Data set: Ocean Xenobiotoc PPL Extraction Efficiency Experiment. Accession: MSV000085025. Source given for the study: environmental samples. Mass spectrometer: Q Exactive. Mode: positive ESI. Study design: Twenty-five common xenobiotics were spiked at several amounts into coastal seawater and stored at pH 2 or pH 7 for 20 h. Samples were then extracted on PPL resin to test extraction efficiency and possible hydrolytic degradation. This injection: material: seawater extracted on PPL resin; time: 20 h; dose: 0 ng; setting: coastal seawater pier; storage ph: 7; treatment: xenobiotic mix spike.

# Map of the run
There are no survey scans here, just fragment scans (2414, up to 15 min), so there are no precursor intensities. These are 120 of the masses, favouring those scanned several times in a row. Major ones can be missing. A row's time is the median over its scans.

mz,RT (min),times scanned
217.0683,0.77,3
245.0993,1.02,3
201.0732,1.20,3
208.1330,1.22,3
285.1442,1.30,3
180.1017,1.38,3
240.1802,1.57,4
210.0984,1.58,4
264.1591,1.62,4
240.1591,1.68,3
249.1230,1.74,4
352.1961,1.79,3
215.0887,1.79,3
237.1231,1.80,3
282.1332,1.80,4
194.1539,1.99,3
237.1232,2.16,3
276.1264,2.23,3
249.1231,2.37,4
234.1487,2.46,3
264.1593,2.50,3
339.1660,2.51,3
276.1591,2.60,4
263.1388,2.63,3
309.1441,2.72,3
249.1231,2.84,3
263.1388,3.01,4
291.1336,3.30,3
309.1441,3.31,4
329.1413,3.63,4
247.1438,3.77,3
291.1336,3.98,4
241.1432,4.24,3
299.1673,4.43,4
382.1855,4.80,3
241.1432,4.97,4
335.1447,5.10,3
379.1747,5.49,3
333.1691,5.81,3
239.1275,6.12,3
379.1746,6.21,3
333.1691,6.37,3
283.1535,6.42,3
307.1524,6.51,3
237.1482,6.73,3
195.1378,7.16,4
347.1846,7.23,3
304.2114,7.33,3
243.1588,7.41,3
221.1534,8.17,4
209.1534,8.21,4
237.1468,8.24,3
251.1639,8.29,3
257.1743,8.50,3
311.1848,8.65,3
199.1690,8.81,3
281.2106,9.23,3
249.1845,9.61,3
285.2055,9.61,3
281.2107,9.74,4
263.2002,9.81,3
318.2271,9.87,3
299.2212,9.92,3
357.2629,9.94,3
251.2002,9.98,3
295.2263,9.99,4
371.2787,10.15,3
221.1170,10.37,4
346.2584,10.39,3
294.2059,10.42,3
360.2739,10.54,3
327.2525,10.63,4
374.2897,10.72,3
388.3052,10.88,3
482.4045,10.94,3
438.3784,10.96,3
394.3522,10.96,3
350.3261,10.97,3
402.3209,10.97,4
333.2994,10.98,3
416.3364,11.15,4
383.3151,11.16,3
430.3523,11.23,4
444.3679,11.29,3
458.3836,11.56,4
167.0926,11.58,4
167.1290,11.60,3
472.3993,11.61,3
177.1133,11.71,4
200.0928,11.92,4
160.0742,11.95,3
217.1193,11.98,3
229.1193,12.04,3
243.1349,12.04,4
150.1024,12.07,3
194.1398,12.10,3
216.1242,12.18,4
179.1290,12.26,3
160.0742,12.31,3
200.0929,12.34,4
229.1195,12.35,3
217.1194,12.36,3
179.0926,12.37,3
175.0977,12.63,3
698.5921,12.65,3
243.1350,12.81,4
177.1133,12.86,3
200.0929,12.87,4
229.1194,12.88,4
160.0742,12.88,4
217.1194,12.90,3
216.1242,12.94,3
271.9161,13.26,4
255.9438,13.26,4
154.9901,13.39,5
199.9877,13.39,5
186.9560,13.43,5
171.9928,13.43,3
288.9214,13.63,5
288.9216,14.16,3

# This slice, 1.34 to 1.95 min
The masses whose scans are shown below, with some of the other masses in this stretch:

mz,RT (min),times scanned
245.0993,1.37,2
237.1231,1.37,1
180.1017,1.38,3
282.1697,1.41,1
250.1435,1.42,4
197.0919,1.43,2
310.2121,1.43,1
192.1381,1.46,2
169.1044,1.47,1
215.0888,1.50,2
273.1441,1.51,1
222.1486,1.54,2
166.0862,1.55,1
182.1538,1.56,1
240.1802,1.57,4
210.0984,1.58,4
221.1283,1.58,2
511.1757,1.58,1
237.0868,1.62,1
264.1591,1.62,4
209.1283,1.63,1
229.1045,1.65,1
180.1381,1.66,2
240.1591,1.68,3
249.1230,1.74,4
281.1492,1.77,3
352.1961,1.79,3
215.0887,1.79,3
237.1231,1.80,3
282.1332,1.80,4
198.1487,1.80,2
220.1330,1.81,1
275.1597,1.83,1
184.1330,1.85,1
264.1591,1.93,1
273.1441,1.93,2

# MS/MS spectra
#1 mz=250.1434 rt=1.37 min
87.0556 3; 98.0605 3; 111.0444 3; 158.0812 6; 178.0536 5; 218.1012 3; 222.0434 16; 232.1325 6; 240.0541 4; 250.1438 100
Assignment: Losses from the precursor: H2O to 232.1325. Best ion formula, uncertain: C14H20NO3+.

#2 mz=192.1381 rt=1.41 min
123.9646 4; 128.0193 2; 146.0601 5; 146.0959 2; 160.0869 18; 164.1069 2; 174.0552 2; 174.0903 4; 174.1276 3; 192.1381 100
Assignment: Losses from the precursor: H2O to 174.1276, C2H6O to 146.0959. Best ion formula, uncertain: C12H18NO+. This spectrum alone may not be enough to confirm it.

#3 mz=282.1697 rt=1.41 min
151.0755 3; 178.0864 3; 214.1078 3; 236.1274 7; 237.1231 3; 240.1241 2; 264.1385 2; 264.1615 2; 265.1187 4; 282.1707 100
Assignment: Losses from the precursor: C3H6 to 240.1241, C5H8 to 214.1078. Assigned product ions: 214.1078 C10H16NO4+, 178.0864 C10H12NO2+. Ion C15H24NO4+, likely [M+H]+ of C15H23NO4; structure open.

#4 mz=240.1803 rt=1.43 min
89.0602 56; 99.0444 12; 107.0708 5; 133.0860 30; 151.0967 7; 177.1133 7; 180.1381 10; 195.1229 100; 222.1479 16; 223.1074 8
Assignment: Losses from the precursor: C2H7N to 195.1229. Assigned ions: 195.1229 C8H19O5+, 99.0444 C5H7O2+, 89.0602 C4H9O2+. Ion C10H26NO5+, likely [M+NH4]+ of C10H22O5; structure open. Likely class: Organooxygen compounds.
Ranked candidates for C10H22O5 [M+NH4]+: 3,6,9,12-Tetraoxatetradecan-1-ol, CCOCCOCCOCCOCCO 43%; something else 57%

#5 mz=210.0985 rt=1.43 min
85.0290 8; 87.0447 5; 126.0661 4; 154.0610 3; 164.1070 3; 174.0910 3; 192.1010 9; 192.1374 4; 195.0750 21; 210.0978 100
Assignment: Ion C8H12N5O2+, likely [M+H]+ of C8H11N5O2; structure open.
Ranked candidates for C8H11N5O2 [M+H]+: 8-Aminocaffeine, Cn1c(=O)c2c(nc(N)n2C)n(C)c1=O 7%; 8-hydroxy-6-imino-1,3,9-trimethylpurin-2-one, Cn1c(=N)c2nc(O)n(C)c2n(C)c1=O 5%; 2-amino-6-methoxy-7,9-dimethylpurin-8-one, COc1nc(N)nc2c1n(C)c(=O)n2C 4%; something else 84%

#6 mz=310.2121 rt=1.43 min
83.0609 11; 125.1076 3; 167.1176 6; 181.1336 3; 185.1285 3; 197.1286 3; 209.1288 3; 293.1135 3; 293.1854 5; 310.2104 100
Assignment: Fragments with one fitting formula: 125.1076 C7H13N2+, 83.0609 C4H7N2+. No confident formula. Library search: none.

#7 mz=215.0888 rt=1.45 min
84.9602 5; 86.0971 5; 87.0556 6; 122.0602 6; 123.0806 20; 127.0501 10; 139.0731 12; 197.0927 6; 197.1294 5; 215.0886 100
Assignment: Fragments with one fitting formula: 122.0602 C7H8NO+, 87.0556 C3H7N2O+. No confident formula. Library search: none.

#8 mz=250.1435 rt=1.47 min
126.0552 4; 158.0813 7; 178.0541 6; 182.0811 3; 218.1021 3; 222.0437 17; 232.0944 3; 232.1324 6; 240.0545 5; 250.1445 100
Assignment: Losses from the precursor: C5H8 to 182.0811. Fragment formulas: 182.0811 C9H12NO3+, 158.0813 C7H12NO3+, 126.0552 C6H8NO2+. Best ion formula, uncertain: C14H20NO3+.

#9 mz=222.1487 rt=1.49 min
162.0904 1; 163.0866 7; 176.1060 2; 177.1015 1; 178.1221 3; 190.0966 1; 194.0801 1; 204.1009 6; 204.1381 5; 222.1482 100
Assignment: Losses from the precursor: H2O to 204.1381. Best ion formula, uncertain: C13H20NO2+. Another ion of the same compound would help confirm this.

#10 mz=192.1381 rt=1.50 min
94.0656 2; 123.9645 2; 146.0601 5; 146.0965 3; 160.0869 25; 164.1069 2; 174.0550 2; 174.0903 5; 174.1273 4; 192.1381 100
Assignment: Losses from the precursor: H2O to 174.1273, C2H6O to 146.0965. The ion is C12H18NO+.

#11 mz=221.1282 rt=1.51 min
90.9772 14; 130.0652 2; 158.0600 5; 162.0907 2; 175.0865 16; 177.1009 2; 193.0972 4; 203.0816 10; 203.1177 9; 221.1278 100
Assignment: Losses from the precursor: H2O to 203.1177, C2H4 to 193.0972, C2H6O to 175.0865, C3H9NO2 to 130.0652. The ion is C12H17N2O2+. This scan alone may not settle the call.

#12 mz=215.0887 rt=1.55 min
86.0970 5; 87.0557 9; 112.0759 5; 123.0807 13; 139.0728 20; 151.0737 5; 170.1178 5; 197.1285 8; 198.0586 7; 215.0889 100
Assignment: Losses from the precursor: CH2O2 + H2O to 151.0737. Fragments with one fitting formula: 112.0759 C6H10NO+. No confident formula. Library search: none.

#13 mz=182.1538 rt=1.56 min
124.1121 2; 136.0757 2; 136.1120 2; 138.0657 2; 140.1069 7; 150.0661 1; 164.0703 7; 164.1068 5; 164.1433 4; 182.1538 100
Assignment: Losses from the precursor: H2O to 164.1433, C3H6 to 140.1069, C2H6O to 136.1120. Best ion formula, uncertain: C11H20NO+.

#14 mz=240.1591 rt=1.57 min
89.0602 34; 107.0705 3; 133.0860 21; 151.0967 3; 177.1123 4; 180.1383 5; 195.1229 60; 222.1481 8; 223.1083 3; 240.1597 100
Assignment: Best ion formula, uncertain: C13H22NO3+. Another ion of the same compound would help confirm this.

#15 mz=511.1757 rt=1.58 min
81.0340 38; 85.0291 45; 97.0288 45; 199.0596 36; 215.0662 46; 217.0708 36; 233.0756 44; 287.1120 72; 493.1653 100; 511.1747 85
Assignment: Fragments with one fitting formula: 97.0288 C5H5O2+, 85.0291 C4H5O2+, 81.0340 C5H5O+. No confident formula. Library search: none.

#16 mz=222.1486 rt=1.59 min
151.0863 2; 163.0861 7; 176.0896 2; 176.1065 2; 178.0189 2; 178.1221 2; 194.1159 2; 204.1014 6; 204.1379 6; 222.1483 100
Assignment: Losses from the precursor: H2O to 204.1379, C2H6O to 176.1065. Best ion formula, uncertain: C13H20NO2+. This spectrum alone may not be enough to confirm it.

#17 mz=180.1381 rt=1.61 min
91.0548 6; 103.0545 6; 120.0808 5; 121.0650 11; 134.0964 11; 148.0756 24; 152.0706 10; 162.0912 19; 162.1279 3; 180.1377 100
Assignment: Losses from the precursor: H2O to 162.1279, C2H6O to 134.0964, C3H9N to 121.0650. The ion is C11H18NO+.

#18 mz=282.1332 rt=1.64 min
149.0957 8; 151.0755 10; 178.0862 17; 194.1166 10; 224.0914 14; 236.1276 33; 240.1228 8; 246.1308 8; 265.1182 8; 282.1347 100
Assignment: Losses from the precursor: C2H2O to 240.1228, CH2O2 to 236.1276. Assigned product ions: 240.1228 C12H18NO4+, 224.0914 C11H14NO4+, 178.0862 C10H12NO2+, 151.0755 C9H11O2+, 149.0957 C10H13O+. Ion C14H20NO5+, likely [M+H]+ of C14H19NO5; structure open.
Ranked candidates for C14H19NO5 [M+H]+: CC(=O)C=CC=C(C)C1CNC(C(=O)O)C1CC(=O)O (in silico) 22%; something else 78%

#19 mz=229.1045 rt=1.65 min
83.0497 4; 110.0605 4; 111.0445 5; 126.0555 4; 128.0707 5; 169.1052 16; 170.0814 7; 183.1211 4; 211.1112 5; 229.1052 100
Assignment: Fragments with one fitting formula: 170.0814 C8H12NO3+. No confident formula. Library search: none.

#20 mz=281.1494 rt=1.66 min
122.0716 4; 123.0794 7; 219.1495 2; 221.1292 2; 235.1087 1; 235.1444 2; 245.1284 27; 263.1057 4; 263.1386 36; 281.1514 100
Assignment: Losses from the precursor: H2O to 263.1386, 2 H2O to 245.1284. Peaks explained: 245.1284 C14H17N2O2+, 235.1444 C13H19N2O2+, 221.1292 C12H17N2O2+, 219.1495 C13H19N2O+. The ion is C14H21N2O4+.

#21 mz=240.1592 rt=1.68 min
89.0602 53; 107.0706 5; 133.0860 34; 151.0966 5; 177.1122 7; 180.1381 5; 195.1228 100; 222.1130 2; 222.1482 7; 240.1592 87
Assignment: The ion is C13H22NO3+. This scan alone may not settle the call.

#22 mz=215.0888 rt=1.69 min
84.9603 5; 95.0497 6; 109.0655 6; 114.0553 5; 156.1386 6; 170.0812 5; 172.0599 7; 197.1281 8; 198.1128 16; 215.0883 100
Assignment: Fragments with one fitting formula: 170.0812 C8H12NO3+. No confident formula. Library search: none.

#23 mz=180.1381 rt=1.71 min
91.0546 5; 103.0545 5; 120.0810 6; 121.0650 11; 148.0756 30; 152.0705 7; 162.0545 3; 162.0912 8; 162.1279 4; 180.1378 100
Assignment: Losses from the precursor: H2O to 162.1279, C3H9N to 121.0650. The ion is C11H18NO+.

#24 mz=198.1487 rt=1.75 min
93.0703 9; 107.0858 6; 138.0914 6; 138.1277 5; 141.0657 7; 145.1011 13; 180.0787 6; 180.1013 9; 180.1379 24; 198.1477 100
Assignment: Losses from the precursor: H2O to 180.1379, C2H4O2 to 138.1277, C3H9NO2 to 107.0858. Fragments with one fitting formula: 138.1277 C9H16N+, 138.0914 C8H12NO+, 107.0858 C8H11+, 93.0703 C7H9+. No confident formula. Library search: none.

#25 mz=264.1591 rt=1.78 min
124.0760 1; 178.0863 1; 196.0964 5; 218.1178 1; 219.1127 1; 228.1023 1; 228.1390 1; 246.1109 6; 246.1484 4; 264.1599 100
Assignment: Losses from the precursor: H2O to 246.1484, 2 H2O to 228.1390, C2H6O to 218.1178, C5H8 to 196.0964. The ion is C15H22NO3+.

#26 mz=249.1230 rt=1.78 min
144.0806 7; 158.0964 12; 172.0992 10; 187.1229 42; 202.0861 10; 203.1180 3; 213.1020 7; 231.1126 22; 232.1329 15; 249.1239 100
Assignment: Ion C13H17N2O3+, likely [M+H]+ of C13H16N2O3; structure open.

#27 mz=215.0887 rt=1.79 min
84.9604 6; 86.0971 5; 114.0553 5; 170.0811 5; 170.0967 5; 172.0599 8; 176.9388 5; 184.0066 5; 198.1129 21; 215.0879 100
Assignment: Fragments with one fitting formula: 170.0811 C8H12NO3+. No confident formula. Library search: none.

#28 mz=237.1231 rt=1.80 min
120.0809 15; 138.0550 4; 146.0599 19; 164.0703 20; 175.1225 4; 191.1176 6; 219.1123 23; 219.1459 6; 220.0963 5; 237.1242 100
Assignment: Losses from the precursor: NH3 to 220.0963, H2O to 219.1123, CH2O2 to 191.1176, C3H9NO2 to 146.0599. Assigned ions: 164.0703 C9H10NO2+, 146.0599 C9H8NO+. Ion C12H17N2O3+, likely [M+H]+ of C12H16N2O3; structure open.

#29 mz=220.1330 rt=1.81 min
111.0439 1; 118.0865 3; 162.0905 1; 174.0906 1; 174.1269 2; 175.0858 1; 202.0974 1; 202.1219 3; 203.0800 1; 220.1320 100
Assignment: Losses from the precursor: C2H6O to 174.0906. Fragments with one fitting formula: 118.0865 C5H12NO2+, 111.0439 C6H7O2+. No confident formula. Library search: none.

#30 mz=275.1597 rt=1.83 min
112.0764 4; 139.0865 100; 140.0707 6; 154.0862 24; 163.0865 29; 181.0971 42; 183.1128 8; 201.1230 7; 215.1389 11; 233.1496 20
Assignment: The ion is C12H23N2O5+.

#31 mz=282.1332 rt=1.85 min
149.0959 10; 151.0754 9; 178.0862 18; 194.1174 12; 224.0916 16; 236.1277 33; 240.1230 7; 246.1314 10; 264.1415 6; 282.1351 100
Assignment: Ion C14H20NO5+, likely [M+H]+ of C14H19NO5; structure open. Likely class: Carboxylic acids and derivatives.
Ranked candidates for C14H19NO5 [M+H]+: CC(=O)C=CC=C(C)C1CNC(C(=O)O)C1CC(=O)O (in silico) 22%; something else 78%

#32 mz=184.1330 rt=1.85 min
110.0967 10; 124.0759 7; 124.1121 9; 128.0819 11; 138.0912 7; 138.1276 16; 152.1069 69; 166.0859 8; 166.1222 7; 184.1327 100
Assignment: Ion C10H18NO2+, likely [M+H]+ of C10H17NO2; structure open.

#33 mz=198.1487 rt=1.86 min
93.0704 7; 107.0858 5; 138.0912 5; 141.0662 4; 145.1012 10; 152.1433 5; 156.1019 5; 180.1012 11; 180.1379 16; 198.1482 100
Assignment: The ion is C11H20NO2+.

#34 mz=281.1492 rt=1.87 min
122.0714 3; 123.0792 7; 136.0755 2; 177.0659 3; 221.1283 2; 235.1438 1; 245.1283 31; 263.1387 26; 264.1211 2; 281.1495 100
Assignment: The ion is C14H21N2O4+.
Ranked candidates for C14H20N2O4 [M+H]+: NCCCC(NC(Cc1ccccc1)C(=O)O)C(=O)O 16%; 2,5-bis(propylamino)terephthalic acid, CCCNc1cc(C(=O)O)c(NCCC)cc1C(=O)O 9%; something else 75%

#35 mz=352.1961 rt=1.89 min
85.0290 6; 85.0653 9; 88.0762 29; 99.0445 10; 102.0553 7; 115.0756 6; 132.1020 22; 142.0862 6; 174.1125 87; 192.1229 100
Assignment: Ion C15H30NO8+, likely [M+H]+ of C15H29NO8; structure open. Likely class: Organooxygen compounds.

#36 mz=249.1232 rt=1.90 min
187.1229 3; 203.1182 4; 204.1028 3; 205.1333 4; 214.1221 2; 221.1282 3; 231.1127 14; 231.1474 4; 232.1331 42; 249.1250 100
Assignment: Losses from the precursor: H2O to 231.1127, CH2O2 to 203.1182. Best ion formula, uncertain: C13H17N2O3+.

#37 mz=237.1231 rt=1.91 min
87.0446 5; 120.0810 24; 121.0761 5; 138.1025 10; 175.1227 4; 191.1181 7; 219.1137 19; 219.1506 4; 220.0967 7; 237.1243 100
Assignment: Losses from the precursor: NH3 to 220.0967, H2O to 219.1137, CH2O2 to 191.1181. Ion C12H17N2O3+, likely [M+H]+ of C12H16N2O3; structure open.

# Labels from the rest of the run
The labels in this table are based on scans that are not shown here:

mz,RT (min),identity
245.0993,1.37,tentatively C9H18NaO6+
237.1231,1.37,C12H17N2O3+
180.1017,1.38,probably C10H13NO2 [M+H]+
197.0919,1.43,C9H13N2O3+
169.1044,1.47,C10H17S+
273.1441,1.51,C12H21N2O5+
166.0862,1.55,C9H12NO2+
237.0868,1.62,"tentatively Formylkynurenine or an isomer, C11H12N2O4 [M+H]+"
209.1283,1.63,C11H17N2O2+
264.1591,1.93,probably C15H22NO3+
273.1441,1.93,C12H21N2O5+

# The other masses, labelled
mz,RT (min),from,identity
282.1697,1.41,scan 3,probably C15H23NO4 [M+H]+
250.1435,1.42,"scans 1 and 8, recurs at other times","tentatively C14H20NO3+ (perhaps background, or a peak's tail)"
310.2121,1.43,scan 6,not assigned
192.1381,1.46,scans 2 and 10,tentatively C12H18NO+
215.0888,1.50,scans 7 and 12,not assigned
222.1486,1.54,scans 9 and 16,tentatively C13H20NO2+
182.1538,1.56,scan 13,tentatively C11H20NO+
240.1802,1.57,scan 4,probably C10H22O5 [M+NH4]+
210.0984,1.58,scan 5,probably C8H11N5O2 [M+H]+
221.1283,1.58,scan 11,probably C12H17N2O2+
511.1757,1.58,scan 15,not assigned
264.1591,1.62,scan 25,C15H22NO3+
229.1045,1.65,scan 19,not assigned
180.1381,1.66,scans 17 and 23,probably C11H18NO+
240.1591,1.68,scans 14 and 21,tentatively C13H22NO3+
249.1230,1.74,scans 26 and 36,probably C13H16N2O3 [M+H]+
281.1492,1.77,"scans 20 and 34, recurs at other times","probably C14H21N2O4+ (perhaps background, or a peak's tail)"
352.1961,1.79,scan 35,probably C15H29NO8 [M+H]+
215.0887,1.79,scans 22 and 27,not assigned
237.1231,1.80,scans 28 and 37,probably C12H16N2O3 [M+H]+
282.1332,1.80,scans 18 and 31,probably C14H19NO5 [M+H]+
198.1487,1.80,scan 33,C11H20NO2+
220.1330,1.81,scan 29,not assigned
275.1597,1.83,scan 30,C12H23N2O5+
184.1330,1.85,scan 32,probably C10H17NO2 [M+H]+